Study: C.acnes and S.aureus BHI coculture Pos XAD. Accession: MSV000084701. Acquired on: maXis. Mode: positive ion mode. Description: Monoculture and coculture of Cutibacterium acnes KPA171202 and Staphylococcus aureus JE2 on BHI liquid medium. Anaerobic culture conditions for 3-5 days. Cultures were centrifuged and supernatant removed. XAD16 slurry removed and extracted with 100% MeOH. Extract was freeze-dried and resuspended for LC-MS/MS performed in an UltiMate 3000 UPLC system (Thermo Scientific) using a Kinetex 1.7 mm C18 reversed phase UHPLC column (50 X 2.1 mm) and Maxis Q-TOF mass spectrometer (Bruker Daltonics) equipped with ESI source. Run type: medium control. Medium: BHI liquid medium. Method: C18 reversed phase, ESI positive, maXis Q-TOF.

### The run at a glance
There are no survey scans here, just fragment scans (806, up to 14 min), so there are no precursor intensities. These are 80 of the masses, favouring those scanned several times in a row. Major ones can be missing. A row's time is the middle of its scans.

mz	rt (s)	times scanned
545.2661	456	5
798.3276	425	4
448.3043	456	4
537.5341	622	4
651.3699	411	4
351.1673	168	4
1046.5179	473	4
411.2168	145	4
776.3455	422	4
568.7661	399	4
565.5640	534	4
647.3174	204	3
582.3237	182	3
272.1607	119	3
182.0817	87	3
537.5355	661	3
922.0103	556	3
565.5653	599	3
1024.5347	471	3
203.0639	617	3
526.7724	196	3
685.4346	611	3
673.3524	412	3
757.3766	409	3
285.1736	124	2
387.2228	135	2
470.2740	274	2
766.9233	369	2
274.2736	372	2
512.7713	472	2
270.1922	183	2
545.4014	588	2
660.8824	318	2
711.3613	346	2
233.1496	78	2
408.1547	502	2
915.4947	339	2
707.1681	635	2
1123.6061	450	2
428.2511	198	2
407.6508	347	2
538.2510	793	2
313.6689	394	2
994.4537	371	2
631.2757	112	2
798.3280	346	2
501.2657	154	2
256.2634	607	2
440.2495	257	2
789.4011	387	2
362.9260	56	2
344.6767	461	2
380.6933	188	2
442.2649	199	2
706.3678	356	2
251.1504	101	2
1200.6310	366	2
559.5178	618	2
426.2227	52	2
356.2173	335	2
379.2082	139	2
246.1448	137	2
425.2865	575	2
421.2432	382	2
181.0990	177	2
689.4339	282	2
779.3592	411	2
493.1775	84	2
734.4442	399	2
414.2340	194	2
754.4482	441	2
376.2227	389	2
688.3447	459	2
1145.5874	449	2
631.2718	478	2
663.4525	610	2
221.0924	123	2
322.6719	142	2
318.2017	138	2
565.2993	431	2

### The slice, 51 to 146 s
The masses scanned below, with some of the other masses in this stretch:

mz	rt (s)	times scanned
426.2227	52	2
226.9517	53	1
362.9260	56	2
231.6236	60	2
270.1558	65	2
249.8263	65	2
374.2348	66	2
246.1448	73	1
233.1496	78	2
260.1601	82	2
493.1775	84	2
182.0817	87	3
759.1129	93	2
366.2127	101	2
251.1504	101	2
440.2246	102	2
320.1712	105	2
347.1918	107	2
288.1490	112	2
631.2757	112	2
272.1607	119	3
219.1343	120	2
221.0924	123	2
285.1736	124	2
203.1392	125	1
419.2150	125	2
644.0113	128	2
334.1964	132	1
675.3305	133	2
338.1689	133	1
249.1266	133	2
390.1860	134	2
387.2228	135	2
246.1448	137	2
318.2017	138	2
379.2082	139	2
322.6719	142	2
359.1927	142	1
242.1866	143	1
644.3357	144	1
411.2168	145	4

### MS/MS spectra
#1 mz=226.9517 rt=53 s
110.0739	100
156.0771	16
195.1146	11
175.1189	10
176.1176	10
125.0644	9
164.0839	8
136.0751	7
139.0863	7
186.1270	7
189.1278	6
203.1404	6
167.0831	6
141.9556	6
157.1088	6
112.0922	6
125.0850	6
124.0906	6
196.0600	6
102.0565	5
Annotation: No confident formula. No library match.

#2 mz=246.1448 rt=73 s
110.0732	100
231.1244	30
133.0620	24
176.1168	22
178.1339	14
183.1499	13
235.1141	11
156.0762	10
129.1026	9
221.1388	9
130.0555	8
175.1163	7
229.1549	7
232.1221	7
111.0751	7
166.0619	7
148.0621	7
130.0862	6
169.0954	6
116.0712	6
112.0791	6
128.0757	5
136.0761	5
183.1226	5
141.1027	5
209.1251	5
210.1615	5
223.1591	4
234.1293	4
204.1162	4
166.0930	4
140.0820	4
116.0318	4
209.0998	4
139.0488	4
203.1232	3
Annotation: C10H20N3O4+; most likely C10H19N3O4 as [M+H]+. No structure assigned. Estimated probability 0.91.
Peak assignments: 166.0619: C7H8N3O2+; 148.0621: C5H10NO4+ (C5H10N2 lost); 141.1027: C7H13N2O+ (C3H7NO3 lost); 140.0820: C6H10N3O+ (C4H10O3 lost); 136.0761: C8H10NO+; 133.0620: C4H9N2O3+ (C6H11NO lost); 130.0862: C6H12NO2+ (C4H8N2O2 lost); 129.1026: C6H13N2O+ (C4H7NO3 lost); 116.0712: C5H10NO2+ (C5H10N2O2 lost)

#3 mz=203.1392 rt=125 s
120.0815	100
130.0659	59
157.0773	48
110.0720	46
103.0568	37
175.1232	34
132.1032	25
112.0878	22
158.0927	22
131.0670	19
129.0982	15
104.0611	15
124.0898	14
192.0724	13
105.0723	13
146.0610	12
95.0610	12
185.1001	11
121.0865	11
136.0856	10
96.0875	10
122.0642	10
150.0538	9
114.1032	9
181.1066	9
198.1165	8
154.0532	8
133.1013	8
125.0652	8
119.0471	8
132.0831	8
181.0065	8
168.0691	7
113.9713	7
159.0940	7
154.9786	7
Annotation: Fragments with one fitting formula: 158.0927 C6H12N3O2+, 132.1032 C6H14NO2+. No confident formula. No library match.

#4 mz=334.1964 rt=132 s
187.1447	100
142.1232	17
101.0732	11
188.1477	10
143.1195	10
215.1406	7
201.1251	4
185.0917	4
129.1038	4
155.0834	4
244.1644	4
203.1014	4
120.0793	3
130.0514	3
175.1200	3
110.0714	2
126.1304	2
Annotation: C14H28N3O6+; most likely C14H27N3O6 as [M+H]+. No structure assigned. This scan alone may not settle the call. Estimated probability 0.87.
Peak assignments: 215.1406: C10H19N2O3+ (C4H9NO3 lost); 201.1251: C9H17N2O3+ (C5H11NO3 lost); 187.1447: C9H19N2O2+ (C5H9NO4 lost); 143.1195: C7H15N2O+ (C7H13NO5 lost); 142.1232: C8H16NO+ (C6H12N2O5 lost)

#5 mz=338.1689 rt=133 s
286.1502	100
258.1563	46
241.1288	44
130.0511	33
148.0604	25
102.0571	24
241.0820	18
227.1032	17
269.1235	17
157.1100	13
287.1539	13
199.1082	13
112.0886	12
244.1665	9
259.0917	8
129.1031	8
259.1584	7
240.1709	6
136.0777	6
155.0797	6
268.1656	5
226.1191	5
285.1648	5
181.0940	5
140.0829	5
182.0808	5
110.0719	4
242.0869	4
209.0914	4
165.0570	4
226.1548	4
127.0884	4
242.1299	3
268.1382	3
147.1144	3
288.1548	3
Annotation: Fragments with one fitting formula: 130.0511 C5H8NO3+, 129.1031 C6H13N2O+. No confident formula. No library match.

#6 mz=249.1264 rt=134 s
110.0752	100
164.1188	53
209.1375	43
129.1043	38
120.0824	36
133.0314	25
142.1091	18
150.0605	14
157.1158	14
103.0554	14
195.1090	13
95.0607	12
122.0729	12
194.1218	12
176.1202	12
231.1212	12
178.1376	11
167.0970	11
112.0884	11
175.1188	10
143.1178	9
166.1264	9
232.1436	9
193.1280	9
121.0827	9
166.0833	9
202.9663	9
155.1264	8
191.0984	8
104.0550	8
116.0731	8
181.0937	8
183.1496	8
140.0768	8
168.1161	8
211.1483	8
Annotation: Fragments with one fitting formula: 142.1091 C5H12N5+, 103.0554 C8H7+. No confident formula. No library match.

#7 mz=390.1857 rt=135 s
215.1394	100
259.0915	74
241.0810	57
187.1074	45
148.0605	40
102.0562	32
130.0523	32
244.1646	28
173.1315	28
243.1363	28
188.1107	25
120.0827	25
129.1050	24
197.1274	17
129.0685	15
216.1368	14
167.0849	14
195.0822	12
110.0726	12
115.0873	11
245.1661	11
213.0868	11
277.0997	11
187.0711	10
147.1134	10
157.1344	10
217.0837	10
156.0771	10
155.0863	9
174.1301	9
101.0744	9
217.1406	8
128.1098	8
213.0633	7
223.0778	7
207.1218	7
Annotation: C16H28N3O8+; most likely C16H27N3O8 as [M+H]+. No structure assigned. Estimated probability 0.93. Class: Polypeptides. This scan alone may not settle the call.
Peak assignments: 243.1363: C11H19N2O4+ (C5H9NO4 lost); 217.0837: C8H13N2O5+ (C8H15NO3 lost); 215.1394: C10H19N2O3+ (C6H9NO5 lost); 195.0822: C14H11O+; 157.1344: C8H17N2O+; 156.0771: C6H10N3O2+; 155.0863: C12H11+; 148.0605: C5H10NO4+; 147.1134: C6H15N2O2+; 130.0523: C8H6N2+•; 115.0873: C5H11N2O+; 110.0726: C5H8N3+; 102.0562: C4H8NO2+
Possible structures for C16H27N3O8 [M+H]+ (probability): Ile-Glu-Glu, CCC(C)C(N)C(=O)NC(CCC(=O)O)C(=O)NC(CCC(=O)O)C(=O)O: 0.07; Leu-Glu-Glu, CC(C)CC(N)C(=O)NC(CCC(=O)O)C(=O)NC(CCC(=O)O)C(=O)O: 0.07; not listed: 0.86

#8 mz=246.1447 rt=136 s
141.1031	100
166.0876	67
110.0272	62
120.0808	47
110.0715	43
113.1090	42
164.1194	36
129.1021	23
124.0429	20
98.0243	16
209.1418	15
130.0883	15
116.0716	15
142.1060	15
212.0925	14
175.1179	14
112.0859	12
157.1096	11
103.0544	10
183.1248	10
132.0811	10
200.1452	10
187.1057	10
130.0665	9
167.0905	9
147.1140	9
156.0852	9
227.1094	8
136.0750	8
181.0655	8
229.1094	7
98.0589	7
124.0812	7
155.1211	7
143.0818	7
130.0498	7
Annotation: Best ion formula, uncertain: C10H20N3O4+. Estimated probability 0.55.
Peak assignments: 166.0876: C9H12NO2+; 164.1194: C9H14N3+; 147.1140: C6H15N2O2+ (C4H5NO2 lost); 143.0818: C6H11N2O2+ (C4H9NO2 lost); 141.1031: C7H13N2O+ (C3H7NO3 lost); 132.0811: C9H10N+; 130.0665: C9H8N+; 130.0498: C5H8NO3+ (C5H12N2O lost); 129.1021: C6H13N2O+ (C4H7NO3 lost); 120.0808: C8H10N+; 116.0716: C5H10NO2+ (C5H10N2O2 lost); 110.0715: C5H8N3+ (C5H12O4 lost); 103.0544: C8H7+; 98.0243: C4H4NO2+ (C6H16N2O2 lost)

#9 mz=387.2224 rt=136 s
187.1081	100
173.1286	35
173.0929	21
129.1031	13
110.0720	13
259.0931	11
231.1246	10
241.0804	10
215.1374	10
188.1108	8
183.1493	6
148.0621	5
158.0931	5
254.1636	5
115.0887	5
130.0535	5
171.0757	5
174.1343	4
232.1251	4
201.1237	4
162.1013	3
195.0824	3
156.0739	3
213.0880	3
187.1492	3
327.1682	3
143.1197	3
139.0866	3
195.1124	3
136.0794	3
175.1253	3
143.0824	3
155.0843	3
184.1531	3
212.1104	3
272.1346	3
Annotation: Best ion formula, uncertain: C17H31N4O6+. Estimated probability 0.56.
Peak assignments: 259.0931: C10H15N2O6+ (C7H16N2 lost); 231.1246: C11H19O5+ (C6H12N4O lost); 187.1081: C8H15N2O3+; 183.1493: C10H19N2O+; 173.1286: C8H17N2O2+; 173.0929: C7H13N2O3+; 158.0931: C6H12N3O2+; 148.0621: C5H10NO4+; 129.1031: C6H13N2O+; 110.0720: C5H8N3+

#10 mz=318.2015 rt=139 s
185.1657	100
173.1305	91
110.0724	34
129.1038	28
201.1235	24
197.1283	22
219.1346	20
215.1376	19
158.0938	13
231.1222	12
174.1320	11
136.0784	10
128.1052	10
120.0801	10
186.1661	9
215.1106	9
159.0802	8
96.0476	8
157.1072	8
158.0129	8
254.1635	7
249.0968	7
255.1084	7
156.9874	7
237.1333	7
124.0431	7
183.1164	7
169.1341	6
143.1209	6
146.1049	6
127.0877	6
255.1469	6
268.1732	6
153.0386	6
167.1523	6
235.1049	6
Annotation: Best ion formula, uncertain: C14H28N3O5+. This scan alone may not settle the call. Estimated probability 0.80.
Peak assignments: 219.1346: C9H19N2O4+ (C5H9NO lost); 201.1235: C9H17N2O3+ (C5H11NO2 lost); 185.1657: C10H21N2O+ (C4H7NO4 lost); 169.1341: C9H17N2O+ (C5H11NO4 lost); 158.0938: C6H12N3O2+ (C8H16O3 lost); 129.1038: C6H13N2O+ (C8H15NO4 lost); 127.0877: C6H11N2O+ (C8H17NO4 lost); 110.0724: C5H8N3+
Possible structures for C14H27N3O5 [M+H]+ (probability): Ser-Leu-Val, CC(C)CC(NC(=O)C(N)CO)C(=O)NC(C(=O)O)C(C)C: 0.10; Val-Leu-Ser, CC(C)CC(NC(=O)C(N)C(C)C)C(=O)NC(CO)C(=O)O: 0.09; Val-Ile-Ser, CCC(C)C(NC(=O)C(N)C(C)C)C(=O)NC(CO)C(=O)O: 0.04; Ile-Val-Ser, CCC(C)C(N)C(=O)NC(C(=O)NC(CO)C(=O)O)C(C)C: 0.04; Ser-Ile-Val, CCC(C)C(NC(=O)C(N)CO)C(=O)NC(C(=O)O)C(C)C: 0.04; not listed: 0.69

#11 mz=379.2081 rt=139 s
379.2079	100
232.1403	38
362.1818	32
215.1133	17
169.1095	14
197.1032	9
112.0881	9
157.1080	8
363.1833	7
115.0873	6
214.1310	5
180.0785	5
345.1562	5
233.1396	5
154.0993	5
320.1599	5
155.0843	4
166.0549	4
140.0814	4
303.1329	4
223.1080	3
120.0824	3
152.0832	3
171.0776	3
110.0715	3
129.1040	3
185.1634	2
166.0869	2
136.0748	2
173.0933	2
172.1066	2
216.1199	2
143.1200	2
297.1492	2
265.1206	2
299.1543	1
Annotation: Fragments with one fitting formula: 173.0933 C7H13N2O3+, 171.0776 C7H11N2O3+, 169.1095 C7H13N4O+, 115.0873 C5H11N2O+, 110.0715 C5H8N3+. No confident formula. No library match.

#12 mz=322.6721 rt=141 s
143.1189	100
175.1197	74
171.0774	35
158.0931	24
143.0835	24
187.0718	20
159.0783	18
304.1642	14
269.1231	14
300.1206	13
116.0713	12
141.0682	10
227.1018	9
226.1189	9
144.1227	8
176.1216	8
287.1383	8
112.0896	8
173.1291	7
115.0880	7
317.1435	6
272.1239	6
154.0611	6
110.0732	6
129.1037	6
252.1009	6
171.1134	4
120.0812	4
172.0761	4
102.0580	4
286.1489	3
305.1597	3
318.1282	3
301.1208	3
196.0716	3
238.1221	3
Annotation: Fragments with one fitting formula: 116.0713 C5H10NO2+. No confident formula. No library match.

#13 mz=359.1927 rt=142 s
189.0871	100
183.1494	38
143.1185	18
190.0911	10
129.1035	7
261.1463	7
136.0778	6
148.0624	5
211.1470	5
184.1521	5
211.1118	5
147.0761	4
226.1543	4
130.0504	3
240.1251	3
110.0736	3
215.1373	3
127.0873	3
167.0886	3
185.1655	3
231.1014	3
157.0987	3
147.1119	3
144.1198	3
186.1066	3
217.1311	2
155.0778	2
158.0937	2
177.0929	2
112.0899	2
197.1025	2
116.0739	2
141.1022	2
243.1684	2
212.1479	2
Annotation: Fragments with one fitting formula: 143.1185 C7H15N2O+, 129.1035 C6H13N2O+. No confident formula. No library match.

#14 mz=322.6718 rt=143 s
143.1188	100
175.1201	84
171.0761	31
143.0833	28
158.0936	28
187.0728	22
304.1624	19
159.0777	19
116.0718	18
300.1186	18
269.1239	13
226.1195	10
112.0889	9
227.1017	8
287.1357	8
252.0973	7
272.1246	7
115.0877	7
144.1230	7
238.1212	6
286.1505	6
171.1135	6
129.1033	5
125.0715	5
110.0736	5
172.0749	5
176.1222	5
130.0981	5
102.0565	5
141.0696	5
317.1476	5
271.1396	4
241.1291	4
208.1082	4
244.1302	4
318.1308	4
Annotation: Fragments with one fitting formula: 116.0718 C5H10NO2+, 115.0877 C5H11N2O+. No confident formula. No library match.

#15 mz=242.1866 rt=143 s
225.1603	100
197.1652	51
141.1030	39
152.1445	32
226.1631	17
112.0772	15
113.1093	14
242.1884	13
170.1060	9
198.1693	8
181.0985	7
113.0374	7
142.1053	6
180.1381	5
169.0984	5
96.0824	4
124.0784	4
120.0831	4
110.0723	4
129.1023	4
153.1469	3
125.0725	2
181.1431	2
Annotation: C12H24N3O2+; most likely C12H23N3O2 as [M+H]+. No structure assigned. Estimated probability 0.85.
Peak assignments: 242.1884: precursor; 225.1603: C12H21N2O2+ (NH3 lost); 197.1652: C11H21N2O+ (CH3NO lost); 169.0984: C8H13N2O2+ (C4H11N lost); 152.1445: C10H18N+ (C2H6N2O2 lost); 141.1030: C7H13N2O+ (C5H11NO lost); 112.0772: C6H10NO+ (C6H14N2O lost)
Possible structures for C12H23N3O2 [M+H]+ (probability): 3-(4-aminobutyl)-6-(2-methylpropyl)piperazine-2,5-dione, CC(C)CC1NC(=O)C(CCCCN)NC1=O: 0.25; 3-(4-aminobutyl)-6-[(2S)-butan-2-yl]piperazine-2,5-dione, CCC(C)C1NC(=O)C(CCCCN)NC1=O (in silico): 0.06; not listed: 0.69

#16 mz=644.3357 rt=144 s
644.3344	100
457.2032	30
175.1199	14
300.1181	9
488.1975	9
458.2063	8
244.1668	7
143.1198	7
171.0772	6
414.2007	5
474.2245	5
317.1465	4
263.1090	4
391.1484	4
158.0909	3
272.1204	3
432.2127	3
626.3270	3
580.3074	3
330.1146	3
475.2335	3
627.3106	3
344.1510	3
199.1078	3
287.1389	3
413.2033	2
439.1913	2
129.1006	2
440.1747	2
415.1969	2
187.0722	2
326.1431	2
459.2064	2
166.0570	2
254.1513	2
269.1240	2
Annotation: Fragments with one fitting formula: 171.0772 C7H11N2O3+. No confident formula. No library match.

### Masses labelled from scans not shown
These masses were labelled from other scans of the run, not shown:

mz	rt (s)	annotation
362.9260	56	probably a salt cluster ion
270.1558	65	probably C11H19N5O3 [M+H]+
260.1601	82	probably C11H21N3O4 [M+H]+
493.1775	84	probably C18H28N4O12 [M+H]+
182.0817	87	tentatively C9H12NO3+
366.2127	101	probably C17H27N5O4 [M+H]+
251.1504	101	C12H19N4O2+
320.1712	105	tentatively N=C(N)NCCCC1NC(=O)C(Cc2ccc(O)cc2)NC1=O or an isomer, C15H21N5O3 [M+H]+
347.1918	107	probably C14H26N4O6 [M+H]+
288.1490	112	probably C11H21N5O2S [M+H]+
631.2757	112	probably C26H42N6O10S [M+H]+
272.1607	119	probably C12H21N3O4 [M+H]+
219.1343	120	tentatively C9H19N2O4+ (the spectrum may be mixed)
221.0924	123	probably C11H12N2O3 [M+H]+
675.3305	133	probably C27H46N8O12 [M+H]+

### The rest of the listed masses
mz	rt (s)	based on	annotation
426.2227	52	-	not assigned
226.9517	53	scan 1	not assigned
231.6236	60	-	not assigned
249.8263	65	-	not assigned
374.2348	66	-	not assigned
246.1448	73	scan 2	probably C10H19N3O4 [M+H]+
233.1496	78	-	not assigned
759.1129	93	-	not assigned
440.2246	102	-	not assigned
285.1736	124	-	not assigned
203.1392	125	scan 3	not assigned
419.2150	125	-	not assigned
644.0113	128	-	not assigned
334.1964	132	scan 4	probably C14H27N3O6 [M+H]+
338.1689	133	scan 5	not assigned
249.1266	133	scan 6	not assigned
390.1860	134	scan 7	probably C16H27N3O8 [M+H]+
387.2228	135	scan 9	tentatively C17H31N4O6+
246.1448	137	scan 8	tentatively C10H20N3O4+
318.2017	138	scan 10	tentatively C14H28N3O5+
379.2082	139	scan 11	not assigned
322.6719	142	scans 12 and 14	not assigned
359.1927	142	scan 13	not assigned
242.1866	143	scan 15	probably C12H23N3O2 [M+H]+
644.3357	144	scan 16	not assigned
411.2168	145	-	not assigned